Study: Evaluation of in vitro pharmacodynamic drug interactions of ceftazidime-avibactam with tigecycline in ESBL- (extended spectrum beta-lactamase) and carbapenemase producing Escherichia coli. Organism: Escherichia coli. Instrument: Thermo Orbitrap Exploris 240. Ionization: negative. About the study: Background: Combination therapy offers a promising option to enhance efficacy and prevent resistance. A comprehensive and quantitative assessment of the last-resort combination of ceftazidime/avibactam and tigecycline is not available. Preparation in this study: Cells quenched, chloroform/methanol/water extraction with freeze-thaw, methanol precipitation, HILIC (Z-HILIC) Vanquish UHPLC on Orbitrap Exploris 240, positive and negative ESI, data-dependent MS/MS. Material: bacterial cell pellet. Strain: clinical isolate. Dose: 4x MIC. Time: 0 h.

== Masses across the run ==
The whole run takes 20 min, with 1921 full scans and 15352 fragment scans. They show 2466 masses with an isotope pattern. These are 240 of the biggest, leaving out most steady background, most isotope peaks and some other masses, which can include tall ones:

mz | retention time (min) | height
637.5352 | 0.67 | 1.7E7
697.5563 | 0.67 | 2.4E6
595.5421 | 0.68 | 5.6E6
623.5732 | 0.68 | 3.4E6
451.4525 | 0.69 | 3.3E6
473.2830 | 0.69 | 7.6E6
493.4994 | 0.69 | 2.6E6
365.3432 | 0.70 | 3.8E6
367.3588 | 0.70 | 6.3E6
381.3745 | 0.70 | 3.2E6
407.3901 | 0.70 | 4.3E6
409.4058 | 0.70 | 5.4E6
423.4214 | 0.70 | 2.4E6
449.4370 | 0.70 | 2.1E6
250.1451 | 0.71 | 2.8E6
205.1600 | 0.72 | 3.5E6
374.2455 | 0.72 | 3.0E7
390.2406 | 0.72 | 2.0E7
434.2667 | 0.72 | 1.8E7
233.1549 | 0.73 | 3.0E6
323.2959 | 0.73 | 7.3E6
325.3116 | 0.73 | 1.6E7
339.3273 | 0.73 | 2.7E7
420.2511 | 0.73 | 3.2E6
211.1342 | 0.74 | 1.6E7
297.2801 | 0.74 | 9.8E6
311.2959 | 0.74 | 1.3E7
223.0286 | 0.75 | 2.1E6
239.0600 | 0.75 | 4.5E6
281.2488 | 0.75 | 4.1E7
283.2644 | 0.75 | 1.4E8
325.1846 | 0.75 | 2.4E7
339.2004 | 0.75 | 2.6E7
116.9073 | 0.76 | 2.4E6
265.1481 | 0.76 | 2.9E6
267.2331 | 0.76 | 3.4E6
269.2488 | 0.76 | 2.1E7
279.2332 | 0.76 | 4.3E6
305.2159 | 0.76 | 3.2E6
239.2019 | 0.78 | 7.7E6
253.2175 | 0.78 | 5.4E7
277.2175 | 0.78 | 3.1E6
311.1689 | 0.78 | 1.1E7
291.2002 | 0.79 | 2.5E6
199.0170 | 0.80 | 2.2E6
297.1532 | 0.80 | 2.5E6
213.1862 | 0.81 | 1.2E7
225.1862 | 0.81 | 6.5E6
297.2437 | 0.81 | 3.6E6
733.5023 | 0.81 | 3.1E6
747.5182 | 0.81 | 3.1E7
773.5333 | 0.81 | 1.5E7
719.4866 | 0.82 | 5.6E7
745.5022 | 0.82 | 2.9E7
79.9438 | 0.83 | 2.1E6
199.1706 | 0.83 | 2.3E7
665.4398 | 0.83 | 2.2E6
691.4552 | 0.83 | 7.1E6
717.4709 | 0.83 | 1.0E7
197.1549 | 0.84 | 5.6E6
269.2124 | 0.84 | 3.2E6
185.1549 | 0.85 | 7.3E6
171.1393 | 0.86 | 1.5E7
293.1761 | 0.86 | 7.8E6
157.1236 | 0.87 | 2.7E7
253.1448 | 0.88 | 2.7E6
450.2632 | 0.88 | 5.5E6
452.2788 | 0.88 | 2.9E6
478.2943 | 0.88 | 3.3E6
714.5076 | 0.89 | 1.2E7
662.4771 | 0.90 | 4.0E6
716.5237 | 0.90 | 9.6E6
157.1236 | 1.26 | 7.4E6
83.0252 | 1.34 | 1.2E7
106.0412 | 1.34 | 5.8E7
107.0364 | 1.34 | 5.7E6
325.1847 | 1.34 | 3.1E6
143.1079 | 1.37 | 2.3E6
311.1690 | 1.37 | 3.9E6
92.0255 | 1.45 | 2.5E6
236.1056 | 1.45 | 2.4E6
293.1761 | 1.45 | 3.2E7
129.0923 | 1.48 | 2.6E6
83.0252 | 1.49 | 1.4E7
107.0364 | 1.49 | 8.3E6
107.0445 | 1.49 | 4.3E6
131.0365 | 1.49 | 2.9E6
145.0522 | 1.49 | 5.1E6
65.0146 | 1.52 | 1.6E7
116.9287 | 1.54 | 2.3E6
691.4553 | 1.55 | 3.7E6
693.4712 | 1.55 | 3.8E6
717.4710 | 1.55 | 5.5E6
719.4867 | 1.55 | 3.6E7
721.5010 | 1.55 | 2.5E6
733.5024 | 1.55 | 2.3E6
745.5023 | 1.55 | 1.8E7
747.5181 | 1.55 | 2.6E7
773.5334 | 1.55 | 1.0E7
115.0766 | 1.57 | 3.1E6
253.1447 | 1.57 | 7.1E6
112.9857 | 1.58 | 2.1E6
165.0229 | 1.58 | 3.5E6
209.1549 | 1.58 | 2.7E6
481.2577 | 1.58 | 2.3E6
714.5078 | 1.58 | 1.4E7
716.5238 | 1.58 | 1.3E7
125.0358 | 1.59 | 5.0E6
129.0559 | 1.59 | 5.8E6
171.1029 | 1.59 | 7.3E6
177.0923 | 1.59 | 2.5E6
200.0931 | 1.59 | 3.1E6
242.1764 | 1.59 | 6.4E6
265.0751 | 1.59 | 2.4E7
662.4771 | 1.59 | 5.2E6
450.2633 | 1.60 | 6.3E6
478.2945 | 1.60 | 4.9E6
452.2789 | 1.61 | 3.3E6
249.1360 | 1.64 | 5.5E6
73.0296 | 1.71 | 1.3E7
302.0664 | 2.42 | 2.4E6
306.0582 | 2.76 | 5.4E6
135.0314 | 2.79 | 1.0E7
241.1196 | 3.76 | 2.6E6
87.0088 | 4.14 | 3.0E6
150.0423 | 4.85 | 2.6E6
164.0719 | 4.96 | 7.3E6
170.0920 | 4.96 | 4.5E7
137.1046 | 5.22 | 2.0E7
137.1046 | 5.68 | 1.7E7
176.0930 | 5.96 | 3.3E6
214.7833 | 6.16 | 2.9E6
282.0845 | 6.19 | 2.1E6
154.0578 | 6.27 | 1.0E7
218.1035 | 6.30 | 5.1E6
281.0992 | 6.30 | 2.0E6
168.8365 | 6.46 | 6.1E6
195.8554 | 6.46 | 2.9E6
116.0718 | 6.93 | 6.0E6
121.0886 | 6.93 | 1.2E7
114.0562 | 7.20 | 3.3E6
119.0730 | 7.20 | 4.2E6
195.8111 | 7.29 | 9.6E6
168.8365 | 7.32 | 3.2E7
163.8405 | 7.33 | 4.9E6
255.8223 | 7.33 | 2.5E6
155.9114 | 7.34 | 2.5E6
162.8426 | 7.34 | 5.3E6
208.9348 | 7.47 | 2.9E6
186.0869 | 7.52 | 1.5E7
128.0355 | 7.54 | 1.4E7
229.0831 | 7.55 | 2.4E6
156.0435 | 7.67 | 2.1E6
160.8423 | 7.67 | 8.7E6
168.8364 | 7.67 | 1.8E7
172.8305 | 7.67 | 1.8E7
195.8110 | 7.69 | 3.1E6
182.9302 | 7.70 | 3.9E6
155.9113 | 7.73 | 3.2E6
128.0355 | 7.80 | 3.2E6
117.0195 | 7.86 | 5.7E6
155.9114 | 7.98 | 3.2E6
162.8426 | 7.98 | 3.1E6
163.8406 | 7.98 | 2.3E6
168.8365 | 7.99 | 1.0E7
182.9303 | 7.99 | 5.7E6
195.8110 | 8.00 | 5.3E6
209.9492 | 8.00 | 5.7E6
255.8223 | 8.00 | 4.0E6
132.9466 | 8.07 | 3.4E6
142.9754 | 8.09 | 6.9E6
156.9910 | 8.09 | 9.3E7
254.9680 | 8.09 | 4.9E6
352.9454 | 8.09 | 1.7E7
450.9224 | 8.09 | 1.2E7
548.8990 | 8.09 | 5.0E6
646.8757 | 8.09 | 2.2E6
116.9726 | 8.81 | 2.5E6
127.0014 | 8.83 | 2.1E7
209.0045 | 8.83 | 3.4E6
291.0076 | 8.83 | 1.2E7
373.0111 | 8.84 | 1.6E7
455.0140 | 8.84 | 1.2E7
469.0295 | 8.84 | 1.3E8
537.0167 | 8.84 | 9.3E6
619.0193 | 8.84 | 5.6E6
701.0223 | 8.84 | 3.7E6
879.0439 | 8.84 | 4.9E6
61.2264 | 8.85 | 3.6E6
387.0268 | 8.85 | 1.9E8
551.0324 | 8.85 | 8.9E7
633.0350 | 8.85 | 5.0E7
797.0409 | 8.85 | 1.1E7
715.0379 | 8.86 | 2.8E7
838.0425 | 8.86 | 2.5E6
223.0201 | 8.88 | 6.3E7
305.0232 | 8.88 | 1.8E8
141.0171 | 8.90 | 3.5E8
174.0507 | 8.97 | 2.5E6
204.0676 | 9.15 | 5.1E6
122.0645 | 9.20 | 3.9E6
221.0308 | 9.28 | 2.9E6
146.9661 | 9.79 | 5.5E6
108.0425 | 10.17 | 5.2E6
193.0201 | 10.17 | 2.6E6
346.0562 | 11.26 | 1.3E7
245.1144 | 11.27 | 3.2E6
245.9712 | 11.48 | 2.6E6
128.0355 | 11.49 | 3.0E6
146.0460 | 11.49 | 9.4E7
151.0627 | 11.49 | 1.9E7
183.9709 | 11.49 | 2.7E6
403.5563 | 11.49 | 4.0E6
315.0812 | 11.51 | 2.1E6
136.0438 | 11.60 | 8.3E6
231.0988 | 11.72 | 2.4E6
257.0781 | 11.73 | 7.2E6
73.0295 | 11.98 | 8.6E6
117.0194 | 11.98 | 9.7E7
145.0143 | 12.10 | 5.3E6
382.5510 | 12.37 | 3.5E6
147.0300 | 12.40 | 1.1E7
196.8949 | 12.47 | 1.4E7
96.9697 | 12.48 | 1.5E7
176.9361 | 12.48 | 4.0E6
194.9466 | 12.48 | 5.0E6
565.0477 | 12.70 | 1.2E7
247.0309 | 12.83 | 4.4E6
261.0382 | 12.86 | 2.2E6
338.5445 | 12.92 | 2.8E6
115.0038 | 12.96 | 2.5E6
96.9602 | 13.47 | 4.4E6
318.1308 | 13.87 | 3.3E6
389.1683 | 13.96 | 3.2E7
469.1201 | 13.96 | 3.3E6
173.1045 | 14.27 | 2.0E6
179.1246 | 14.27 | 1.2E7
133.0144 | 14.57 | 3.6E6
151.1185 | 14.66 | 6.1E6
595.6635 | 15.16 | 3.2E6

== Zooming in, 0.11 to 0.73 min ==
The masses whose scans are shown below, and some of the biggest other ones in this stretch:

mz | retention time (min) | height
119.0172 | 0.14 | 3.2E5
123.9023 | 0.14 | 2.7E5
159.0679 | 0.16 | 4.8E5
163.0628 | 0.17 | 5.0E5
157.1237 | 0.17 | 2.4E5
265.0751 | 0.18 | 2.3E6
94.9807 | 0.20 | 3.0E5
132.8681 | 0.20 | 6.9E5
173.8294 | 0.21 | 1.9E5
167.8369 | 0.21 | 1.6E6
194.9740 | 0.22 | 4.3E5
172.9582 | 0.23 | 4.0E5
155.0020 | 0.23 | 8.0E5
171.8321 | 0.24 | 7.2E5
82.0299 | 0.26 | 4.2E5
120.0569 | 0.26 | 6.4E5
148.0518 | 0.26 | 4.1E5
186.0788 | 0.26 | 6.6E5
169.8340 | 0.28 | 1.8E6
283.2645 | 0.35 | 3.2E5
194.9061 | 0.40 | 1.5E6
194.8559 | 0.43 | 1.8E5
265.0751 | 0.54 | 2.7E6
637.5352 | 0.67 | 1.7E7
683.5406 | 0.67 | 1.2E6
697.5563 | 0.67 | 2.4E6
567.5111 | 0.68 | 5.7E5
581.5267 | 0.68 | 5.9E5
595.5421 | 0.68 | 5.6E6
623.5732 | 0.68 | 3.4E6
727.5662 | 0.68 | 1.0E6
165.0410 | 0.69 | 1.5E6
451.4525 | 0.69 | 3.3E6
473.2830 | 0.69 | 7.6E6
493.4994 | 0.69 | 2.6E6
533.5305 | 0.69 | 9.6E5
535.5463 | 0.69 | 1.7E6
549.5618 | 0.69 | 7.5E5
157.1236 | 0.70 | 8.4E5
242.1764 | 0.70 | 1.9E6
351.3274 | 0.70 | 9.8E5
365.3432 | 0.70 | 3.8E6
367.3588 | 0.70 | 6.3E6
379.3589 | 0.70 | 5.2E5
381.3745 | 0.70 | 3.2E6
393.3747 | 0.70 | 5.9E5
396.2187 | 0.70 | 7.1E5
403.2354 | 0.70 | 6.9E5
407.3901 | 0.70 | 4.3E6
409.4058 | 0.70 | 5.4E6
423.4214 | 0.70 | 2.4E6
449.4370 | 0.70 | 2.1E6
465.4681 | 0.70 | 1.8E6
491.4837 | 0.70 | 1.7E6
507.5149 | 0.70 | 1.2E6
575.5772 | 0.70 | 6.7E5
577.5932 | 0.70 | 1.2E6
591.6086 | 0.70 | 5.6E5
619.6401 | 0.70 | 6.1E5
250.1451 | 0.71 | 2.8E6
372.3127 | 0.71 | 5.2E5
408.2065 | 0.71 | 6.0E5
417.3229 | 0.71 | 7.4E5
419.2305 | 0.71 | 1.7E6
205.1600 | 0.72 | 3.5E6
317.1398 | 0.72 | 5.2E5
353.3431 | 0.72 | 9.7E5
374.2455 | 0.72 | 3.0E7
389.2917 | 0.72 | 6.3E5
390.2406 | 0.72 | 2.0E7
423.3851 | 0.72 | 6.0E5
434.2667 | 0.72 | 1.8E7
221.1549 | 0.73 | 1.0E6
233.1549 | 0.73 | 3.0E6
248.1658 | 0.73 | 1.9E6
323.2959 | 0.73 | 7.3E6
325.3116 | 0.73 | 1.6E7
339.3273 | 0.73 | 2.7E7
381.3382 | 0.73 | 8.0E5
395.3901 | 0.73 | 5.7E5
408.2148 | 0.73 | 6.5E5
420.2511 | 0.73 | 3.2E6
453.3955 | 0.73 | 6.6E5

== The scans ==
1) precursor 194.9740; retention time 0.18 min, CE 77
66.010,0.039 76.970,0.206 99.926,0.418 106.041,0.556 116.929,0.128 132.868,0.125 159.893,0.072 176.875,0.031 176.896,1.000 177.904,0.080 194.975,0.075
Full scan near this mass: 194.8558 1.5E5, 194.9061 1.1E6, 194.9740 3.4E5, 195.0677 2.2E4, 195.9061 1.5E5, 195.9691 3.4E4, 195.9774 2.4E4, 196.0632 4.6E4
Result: Likely inorganic or metal-containing ion. The spectrum may be mixed.

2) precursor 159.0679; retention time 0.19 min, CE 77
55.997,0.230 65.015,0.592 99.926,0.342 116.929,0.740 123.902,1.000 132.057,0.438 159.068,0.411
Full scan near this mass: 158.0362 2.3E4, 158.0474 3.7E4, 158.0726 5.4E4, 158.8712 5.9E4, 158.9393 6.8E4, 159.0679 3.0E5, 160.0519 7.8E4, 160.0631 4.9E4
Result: Ion formula C8H7N4-; adduct and structure open. A better scan would help confirm this. Some main peaks are unassigned, so the spectrum may be mixed.

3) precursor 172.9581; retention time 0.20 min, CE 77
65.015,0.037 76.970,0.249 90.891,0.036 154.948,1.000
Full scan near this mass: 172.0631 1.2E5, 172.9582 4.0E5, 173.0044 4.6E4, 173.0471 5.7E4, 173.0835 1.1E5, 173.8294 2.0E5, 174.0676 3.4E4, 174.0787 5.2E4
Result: Ion formula C2H5O5S2-; adduct and structure open. A better scan would help confirm this.
Fragment ions: 76.970 CHO2S- (loss of CH4O3S) | 154.948 C2H3O4S2- (loss of H2O)

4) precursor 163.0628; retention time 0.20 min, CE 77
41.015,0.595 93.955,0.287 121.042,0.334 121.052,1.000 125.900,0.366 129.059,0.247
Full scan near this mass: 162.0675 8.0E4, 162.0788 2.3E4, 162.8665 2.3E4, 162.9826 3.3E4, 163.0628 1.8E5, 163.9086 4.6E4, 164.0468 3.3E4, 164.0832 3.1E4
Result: Likely formula C7H8N4O ([M-H]-, ion C7H7N4O-). A better scan would help confirm this.
Fragment ions: 121.052 C5H5N4- (loss of C2H2O)
Ranked candidates for C7H8N4O [M-H]-: 2,5-dimethyl-1H-[1,2,4]triazolo[1,5-a]pyrimidin-7-one, Cc1cc(=O)n2[nH]c(C)nc2n1: 0.12 | CC(=O)Nc1ccnn1CC#N (in silico): 0.03 | none of these: 0.85

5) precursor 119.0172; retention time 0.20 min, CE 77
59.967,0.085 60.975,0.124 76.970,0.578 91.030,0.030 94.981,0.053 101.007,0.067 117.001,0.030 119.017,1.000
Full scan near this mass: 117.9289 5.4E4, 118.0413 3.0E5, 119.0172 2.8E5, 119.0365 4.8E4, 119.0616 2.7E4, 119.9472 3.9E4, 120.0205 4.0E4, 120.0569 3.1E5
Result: Ion formula probably C4H7O2S-. Class: Sulfonyls.
Fragment ions: 60.975 CHOS- (loss of C3H6O) | 76.970 CHO2S- (loss of C3H6) | 101.007 C4H5OS- (loss of H2O) | 119.017 C4H7O2S- (precursor)

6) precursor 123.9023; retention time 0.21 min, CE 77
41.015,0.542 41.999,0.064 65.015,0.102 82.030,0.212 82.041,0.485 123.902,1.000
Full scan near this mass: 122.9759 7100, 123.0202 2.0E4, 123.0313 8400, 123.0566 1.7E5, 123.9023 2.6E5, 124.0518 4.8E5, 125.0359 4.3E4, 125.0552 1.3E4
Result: No annotation. The spectrum may be mixed.

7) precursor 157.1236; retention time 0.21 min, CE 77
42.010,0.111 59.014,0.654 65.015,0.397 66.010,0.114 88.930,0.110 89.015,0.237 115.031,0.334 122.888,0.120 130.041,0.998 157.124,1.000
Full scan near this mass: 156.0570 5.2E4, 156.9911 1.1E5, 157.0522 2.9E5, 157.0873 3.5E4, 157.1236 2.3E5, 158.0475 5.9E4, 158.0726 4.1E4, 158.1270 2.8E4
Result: Likely formula C9H18O2 ([M-H]-, ion C9H17O2-). The spectrum may be mixed.

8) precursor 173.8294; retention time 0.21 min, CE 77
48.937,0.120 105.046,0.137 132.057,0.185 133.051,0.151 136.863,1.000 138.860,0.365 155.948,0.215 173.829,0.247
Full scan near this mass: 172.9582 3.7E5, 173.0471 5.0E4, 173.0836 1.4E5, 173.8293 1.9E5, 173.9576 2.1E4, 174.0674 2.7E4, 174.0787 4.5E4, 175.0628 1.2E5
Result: Likely inorganic or metal-containing ion.

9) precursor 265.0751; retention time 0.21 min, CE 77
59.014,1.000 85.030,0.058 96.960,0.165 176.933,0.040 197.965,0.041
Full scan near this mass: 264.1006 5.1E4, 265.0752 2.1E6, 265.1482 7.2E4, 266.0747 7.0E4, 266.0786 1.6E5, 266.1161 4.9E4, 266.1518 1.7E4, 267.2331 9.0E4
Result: Ion formula C10H17O6S-; adduct and structure open. A better scan would help confirm this.
Fragment ions: 59.014 C2H3O2- | 85.030 C4H5O2- | 96.960 HO4S-

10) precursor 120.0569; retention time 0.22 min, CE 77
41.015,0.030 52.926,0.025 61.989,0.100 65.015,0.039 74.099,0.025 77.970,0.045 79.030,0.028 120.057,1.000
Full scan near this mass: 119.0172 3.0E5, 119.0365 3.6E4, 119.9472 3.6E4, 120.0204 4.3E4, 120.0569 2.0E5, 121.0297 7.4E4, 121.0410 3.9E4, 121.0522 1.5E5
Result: Ion formula C6H6N3-; adduct and structure open.

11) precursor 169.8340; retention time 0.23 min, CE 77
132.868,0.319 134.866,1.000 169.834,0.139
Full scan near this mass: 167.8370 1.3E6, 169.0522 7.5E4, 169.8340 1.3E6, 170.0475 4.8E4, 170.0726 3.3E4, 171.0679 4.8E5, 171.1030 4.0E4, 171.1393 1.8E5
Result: Likely inorganic or metal-containing ion. A better scan would help confirm this.

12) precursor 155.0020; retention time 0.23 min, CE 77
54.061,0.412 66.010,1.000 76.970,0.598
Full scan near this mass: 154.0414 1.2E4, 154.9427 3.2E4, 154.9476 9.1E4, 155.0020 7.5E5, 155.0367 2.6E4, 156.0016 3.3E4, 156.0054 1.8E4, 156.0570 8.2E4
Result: Ion formula probably C3H7O5S-. A better scan would help confirm this.

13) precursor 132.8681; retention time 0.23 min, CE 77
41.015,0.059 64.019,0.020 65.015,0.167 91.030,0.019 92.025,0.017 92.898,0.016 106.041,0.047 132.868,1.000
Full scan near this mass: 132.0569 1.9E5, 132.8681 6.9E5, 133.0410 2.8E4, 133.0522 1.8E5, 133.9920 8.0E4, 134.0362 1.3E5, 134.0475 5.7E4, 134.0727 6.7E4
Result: No annotation.

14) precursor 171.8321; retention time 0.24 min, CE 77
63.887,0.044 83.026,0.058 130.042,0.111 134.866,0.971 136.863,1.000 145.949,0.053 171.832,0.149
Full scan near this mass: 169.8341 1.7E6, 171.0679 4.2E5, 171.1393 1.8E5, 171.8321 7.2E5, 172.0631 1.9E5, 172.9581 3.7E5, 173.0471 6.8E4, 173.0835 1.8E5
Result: Likely inorganic or metal-containing ion. A better scan would help confirm this.

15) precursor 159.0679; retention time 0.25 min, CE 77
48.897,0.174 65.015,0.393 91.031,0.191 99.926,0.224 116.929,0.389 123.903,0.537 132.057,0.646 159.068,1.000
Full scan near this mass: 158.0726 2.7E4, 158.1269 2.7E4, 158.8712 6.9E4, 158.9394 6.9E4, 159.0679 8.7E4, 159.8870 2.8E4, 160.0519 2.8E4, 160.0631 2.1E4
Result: Ion formula C8H7N4-; adduct and structure open. A better scan would help confirm this. The spectrum may be mixed.

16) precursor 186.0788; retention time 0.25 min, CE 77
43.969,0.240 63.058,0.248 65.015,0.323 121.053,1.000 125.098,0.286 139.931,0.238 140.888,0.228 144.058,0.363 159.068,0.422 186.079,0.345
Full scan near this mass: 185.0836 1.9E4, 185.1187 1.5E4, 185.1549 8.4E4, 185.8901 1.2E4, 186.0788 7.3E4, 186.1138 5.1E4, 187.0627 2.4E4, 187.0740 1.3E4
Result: Likely formula C9H9N5 ([M-H]-, ion C9H8N5-). A better scan would help confirm this. The spectrum may be mixed.
Fragment ions: 65.015 C3HN2- | 121.053 C5H5N4- (loss of C4H3N) | 144.058 C8H6N3- (loss of CH2N2) | 159.068 C8H7N4- (loss of HCN) | 186.079 C9H8N5- (precursor)

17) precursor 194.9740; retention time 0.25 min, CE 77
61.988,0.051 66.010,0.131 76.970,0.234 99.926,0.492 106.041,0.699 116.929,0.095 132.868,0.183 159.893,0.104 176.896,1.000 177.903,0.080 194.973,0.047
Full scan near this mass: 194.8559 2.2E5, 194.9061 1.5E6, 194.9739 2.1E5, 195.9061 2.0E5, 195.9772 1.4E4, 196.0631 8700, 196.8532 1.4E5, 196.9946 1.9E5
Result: Likely inorganic or metal-containing ion. The spectrum may be mixed.

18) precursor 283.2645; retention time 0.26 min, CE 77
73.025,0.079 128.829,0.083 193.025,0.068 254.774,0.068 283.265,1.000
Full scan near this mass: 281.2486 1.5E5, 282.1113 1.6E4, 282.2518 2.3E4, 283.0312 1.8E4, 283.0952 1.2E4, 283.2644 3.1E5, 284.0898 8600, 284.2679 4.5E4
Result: Ion formula C18H35O2-; adduct and structure open.

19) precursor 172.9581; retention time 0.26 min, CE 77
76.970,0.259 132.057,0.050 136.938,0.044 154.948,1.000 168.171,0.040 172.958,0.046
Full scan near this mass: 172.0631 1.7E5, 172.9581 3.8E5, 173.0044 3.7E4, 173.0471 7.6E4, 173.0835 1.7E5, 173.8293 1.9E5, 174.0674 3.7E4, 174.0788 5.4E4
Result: Ion formula C2H5O5S2-; adduct and structure open. A better scan would help confirm this.
Fragment ions: 76.970 CHO2S- (loss of CH4O3S) | 136.938 C2HO3S2- (loss of 2 H2O) | 154.948 C2H3O4S2- (loss of H2O) | 172.958 C2H5O5S2- (precursor)

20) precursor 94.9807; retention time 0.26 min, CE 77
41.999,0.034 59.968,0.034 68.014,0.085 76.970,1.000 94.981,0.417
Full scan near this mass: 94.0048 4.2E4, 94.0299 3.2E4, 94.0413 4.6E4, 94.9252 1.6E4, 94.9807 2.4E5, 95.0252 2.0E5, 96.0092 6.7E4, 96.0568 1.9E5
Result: Likely formula CH4O3S ([M-H]-, ion CH3O3S-). A better scan would help confirm this.
Fragment ions: 76.970 CHO2S- (loss of H2O) | 94.981 CH3O3S- (precursor)
Ranked candidates for CH4O3S [M-H]-: Methanesulfonic acid, CS(=O)(=O)O: 0.29 | C=S(=O)(O)O: 0.04 | none of these: 0.67

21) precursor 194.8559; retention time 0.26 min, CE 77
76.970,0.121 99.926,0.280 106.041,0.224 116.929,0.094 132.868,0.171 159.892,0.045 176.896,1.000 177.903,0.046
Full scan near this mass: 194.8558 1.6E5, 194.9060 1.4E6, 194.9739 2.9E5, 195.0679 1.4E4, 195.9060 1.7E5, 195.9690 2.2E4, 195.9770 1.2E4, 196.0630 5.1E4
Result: Likely inorganic or metal-containing ion. The spectrum may be mixed.

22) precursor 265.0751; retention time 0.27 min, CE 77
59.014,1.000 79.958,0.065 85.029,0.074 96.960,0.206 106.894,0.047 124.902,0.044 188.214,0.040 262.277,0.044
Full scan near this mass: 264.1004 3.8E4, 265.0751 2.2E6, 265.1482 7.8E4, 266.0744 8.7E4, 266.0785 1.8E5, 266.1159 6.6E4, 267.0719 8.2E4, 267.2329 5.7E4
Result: Ion formula C10H17O6S-; adduct and structure open. A better scan would help confirm this.
Fragment ions: 59.014 C2H3O2- | 85.029 C4H5O2- | 96.960 HO4S-

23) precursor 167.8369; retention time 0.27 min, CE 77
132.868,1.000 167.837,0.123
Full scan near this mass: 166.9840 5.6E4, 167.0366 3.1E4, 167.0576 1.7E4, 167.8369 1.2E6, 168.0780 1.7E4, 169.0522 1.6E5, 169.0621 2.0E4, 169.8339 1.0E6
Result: Likely inorganic or metal-containing ion.

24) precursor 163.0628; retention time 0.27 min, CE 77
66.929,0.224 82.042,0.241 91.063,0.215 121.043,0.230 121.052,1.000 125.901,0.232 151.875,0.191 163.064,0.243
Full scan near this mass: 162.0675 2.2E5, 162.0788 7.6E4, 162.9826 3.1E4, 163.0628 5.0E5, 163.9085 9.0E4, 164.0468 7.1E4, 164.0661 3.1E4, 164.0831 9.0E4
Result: Ion formula probably C7H7N4O-.
Fragment ions: 82.042 C3H4N3- (loss of C4H3NO) | 121.052 C5H5N4- (loss of C2H2O) | 163.064 C7H7N4O- (precursor)

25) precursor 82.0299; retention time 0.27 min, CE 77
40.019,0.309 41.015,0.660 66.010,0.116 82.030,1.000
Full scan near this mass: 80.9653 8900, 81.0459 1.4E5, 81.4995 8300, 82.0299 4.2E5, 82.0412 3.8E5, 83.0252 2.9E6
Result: Ion formula probably C4H4NO-. A better scan would help confirm this.

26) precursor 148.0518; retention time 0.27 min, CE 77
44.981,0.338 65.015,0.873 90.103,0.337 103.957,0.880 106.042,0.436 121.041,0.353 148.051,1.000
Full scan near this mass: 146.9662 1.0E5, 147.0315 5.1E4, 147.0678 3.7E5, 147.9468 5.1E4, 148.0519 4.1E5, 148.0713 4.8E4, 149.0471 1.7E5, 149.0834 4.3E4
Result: Likely formula C7H7N3O ([M-H]-, ion C7H6N3O-).
Fragment ions: 65.015 C3HN2- (loss of C4H5NO) | 106.042 C5H4N3- (loss of C2H2O) | 121.041 C6H5N2O- (loss of HCN) | 148.051 C7H6N3O- (precursor)
Ranked candidates for C7H7N3O [M-H]-: 5-methyl-1H-pyrazolo[1,5-a]pyrimidin-7-one, Cc1cc(=O)n2[nH]ccc2n1: 0.09 | 4-amino-6-methyl-2-oxo-1H-pyridine-3-carbonitrile, Cc1cc(N)c(C#N)c(=O)[nH]1: 0.03 | none of these: 0.88

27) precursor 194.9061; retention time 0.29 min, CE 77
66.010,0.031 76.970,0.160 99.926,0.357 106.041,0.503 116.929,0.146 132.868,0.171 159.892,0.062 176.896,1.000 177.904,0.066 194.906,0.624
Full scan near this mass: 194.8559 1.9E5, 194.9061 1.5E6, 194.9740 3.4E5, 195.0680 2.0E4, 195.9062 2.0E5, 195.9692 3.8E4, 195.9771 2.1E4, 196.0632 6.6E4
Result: Likely inorganic or metal-containing ion.

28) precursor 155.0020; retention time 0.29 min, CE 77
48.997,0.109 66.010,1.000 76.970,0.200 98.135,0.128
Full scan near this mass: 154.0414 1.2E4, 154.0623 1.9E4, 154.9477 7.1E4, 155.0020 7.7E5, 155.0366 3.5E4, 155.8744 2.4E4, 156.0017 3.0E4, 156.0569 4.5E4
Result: Ion formula probably C3H7O5S-. A better scan would help confirm this.

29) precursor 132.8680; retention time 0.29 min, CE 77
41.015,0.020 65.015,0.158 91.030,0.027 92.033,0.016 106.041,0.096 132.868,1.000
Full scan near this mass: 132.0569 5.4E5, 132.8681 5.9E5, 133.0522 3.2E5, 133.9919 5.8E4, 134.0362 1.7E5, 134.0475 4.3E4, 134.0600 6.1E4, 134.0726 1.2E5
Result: Unassigned.

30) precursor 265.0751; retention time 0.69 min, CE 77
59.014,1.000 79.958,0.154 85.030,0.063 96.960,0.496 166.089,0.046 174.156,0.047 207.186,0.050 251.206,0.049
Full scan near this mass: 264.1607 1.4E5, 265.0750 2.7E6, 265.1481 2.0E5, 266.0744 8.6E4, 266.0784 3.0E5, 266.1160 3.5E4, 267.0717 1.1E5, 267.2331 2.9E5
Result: Ion formula probably C10H17O6S-. A better scan would help confirm this.
Fragment ions: 59.014 C2H3O2- | 85.030 C4H5O2- | 96.960 HO4S-

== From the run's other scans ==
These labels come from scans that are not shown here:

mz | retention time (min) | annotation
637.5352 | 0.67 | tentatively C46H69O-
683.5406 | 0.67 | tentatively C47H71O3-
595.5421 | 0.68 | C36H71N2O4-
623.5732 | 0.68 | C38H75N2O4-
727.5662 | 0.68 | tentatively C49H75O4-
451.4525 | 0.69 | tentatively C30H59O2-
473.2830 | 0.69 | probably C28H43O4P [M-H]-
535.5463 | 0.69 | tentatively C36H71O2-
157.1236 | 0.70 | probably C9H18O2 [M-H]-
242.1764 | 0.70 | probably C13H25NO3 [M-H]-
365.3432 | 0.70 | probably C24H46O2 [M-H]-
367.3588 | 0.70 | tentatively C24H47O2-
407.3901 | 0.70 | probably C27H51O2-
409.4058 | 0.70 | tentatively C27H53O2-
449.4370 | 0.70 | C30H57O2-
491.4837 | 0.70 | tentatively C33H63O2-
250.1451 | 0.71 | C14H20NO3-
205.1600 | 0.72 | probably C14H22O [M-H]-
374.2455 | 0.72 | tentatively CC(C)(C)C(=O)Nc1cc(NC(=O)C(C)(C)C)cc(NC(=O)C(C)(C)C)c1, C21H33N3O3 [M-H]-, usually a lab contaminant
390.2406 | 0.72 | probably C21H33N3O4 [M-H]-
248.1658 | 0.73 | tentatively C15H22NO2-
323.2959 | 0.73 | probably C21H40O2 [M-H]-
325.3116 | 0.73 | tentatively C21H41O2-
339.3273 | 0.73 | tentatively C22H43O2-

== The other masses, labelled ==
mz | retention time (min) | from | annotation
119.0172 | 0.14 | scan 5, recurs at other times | tentatively C4H7O2S- (perhaps background, or a peak's tail)
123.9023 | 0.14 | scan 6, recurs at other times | unlabelled (perhaps background, or a peak's tail)
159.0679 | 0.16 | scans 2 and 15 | probably C8H7N4- (the spectrum may be mixed)
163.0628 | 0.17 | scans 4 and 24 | probably C7H8N4O [M-H]-
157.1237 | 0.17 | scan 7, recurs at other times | probably C9H18O2 [M-H]- (the spectrum may be mixed) (perhaps background, or a peak's tail)
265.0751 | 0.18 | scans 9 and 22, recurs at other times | probably C10H17O6S- (perhaps background, or a peak's tail)
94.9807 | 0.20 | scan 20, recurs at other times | probably CH4O3S [M-H]- (perhaps background, or a peak's tail)
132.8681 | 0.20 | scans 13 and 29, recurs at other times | unlabelled (perhaps background, or a peak's tail)
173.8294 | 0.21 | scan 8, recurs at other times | probably an inorganic or metal-containing ion (perhaps background, or a peak's tail)
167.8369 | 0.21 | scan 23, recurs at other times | probably an inorganic or metal-containing ion (perhaps background, or a peak's tail)
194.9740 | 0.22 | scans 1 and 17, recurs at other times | probably an inorganic or metal-containing ion (perhaps background, or a peak's tail)
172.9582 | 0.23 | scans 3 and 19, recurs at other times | probably C2H5O5S2- (perhaps background, or a peak's tail)
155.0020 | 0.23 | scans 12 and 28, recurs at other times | tentatively C3H7O5S- (perhaps background, or a peak's tail)
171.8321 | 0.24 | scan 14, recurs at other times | probably an inorganic or metal-containing ion (perhaps background, or a peak's tail)
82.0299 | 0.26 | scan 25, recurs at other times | tentatively C4H4NO- (perhaps background, or a peak's tail)
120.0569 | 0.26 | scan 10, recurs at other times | probably C6H6N3- (perhaps background, or a peak's tail)
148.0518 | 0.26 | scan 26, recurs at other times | probably C7H7N3O [M-H]- (perhaps background, or a peak's tail)
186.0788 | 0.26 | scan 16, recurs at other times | probably C9H9N5 [M-H]- (the spectrum may be mixed) (perhaps background, or a peak's tail)
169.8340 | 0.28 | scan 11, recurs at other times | probably an inorganic or metal-containing ion (perhaps background, or a peak's tail)
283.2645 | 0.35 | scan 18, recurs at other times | probably C18H35O2- (perhaps background, or a peak's tail)
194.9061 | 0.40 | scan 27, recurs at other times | probably an inorganic or metal-containing ion (perhaps background, or a peak's tail)
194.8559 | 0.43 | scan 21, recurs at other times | probably an inorganic or metal-containing ion (perhaps background, or a peak's tail)
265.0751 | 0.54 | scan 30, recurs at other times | tentatively C10H17O6S- (perhaps background, or a peak's tail)
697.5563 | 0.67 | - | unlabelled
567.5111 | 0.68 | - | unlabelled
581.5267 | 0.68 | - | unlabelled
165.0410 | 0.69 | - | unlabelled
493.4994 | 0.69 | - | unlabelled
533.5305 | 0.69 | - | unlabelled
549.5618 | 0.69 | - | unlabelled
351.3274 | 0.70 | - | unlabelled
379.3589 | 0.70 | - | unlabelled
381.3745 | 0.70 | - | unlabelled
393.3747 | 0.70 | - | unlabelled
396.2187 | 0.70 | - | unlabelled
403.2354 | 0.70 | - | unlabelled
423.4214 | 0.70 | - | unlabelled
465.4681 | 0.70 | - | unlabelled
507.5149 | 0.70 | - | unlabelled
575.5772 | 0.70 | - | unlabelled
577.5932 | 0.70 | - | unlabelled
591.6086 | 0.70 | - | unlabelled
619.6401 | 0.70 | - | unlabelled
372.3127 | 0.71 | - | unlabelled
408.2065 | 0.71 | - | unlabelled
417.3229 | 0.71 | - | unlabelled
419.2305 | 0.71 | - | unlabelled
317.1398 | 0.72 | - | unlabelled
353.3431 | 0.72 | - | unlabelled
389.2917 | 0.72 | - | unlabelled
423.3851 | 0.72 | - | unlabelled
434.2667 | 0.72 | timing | probably [M+CH3COO]- of the molecule that gives 374.2455 (C21H33N3O3), usually a lab contaminant
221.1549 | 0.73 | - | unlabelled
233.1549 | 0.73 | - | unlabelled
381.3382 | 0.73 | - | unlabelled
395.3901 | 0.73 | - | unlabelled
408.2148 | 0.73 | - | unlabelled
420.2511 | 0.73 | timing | probably [M+HCOO]- of the molecule that gives 374.2455 (C21H33N3O3), usually a lab contaminant
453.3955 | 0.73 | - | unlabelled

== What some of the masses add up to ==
- At 0.72 min, 3 masses probably come from one molecule, tentatively CC(C)(C)C(=O)Nc1cc(NC(=O)C(C)(C)C)cc(NC(=O)C(C)(C)C)c1 (C21H33N3O3), usually a lab contaminant: 374.2455 [M-H]-, 420.2511 [M+HCOO]- and 434.2667 [M+CH3COO]-.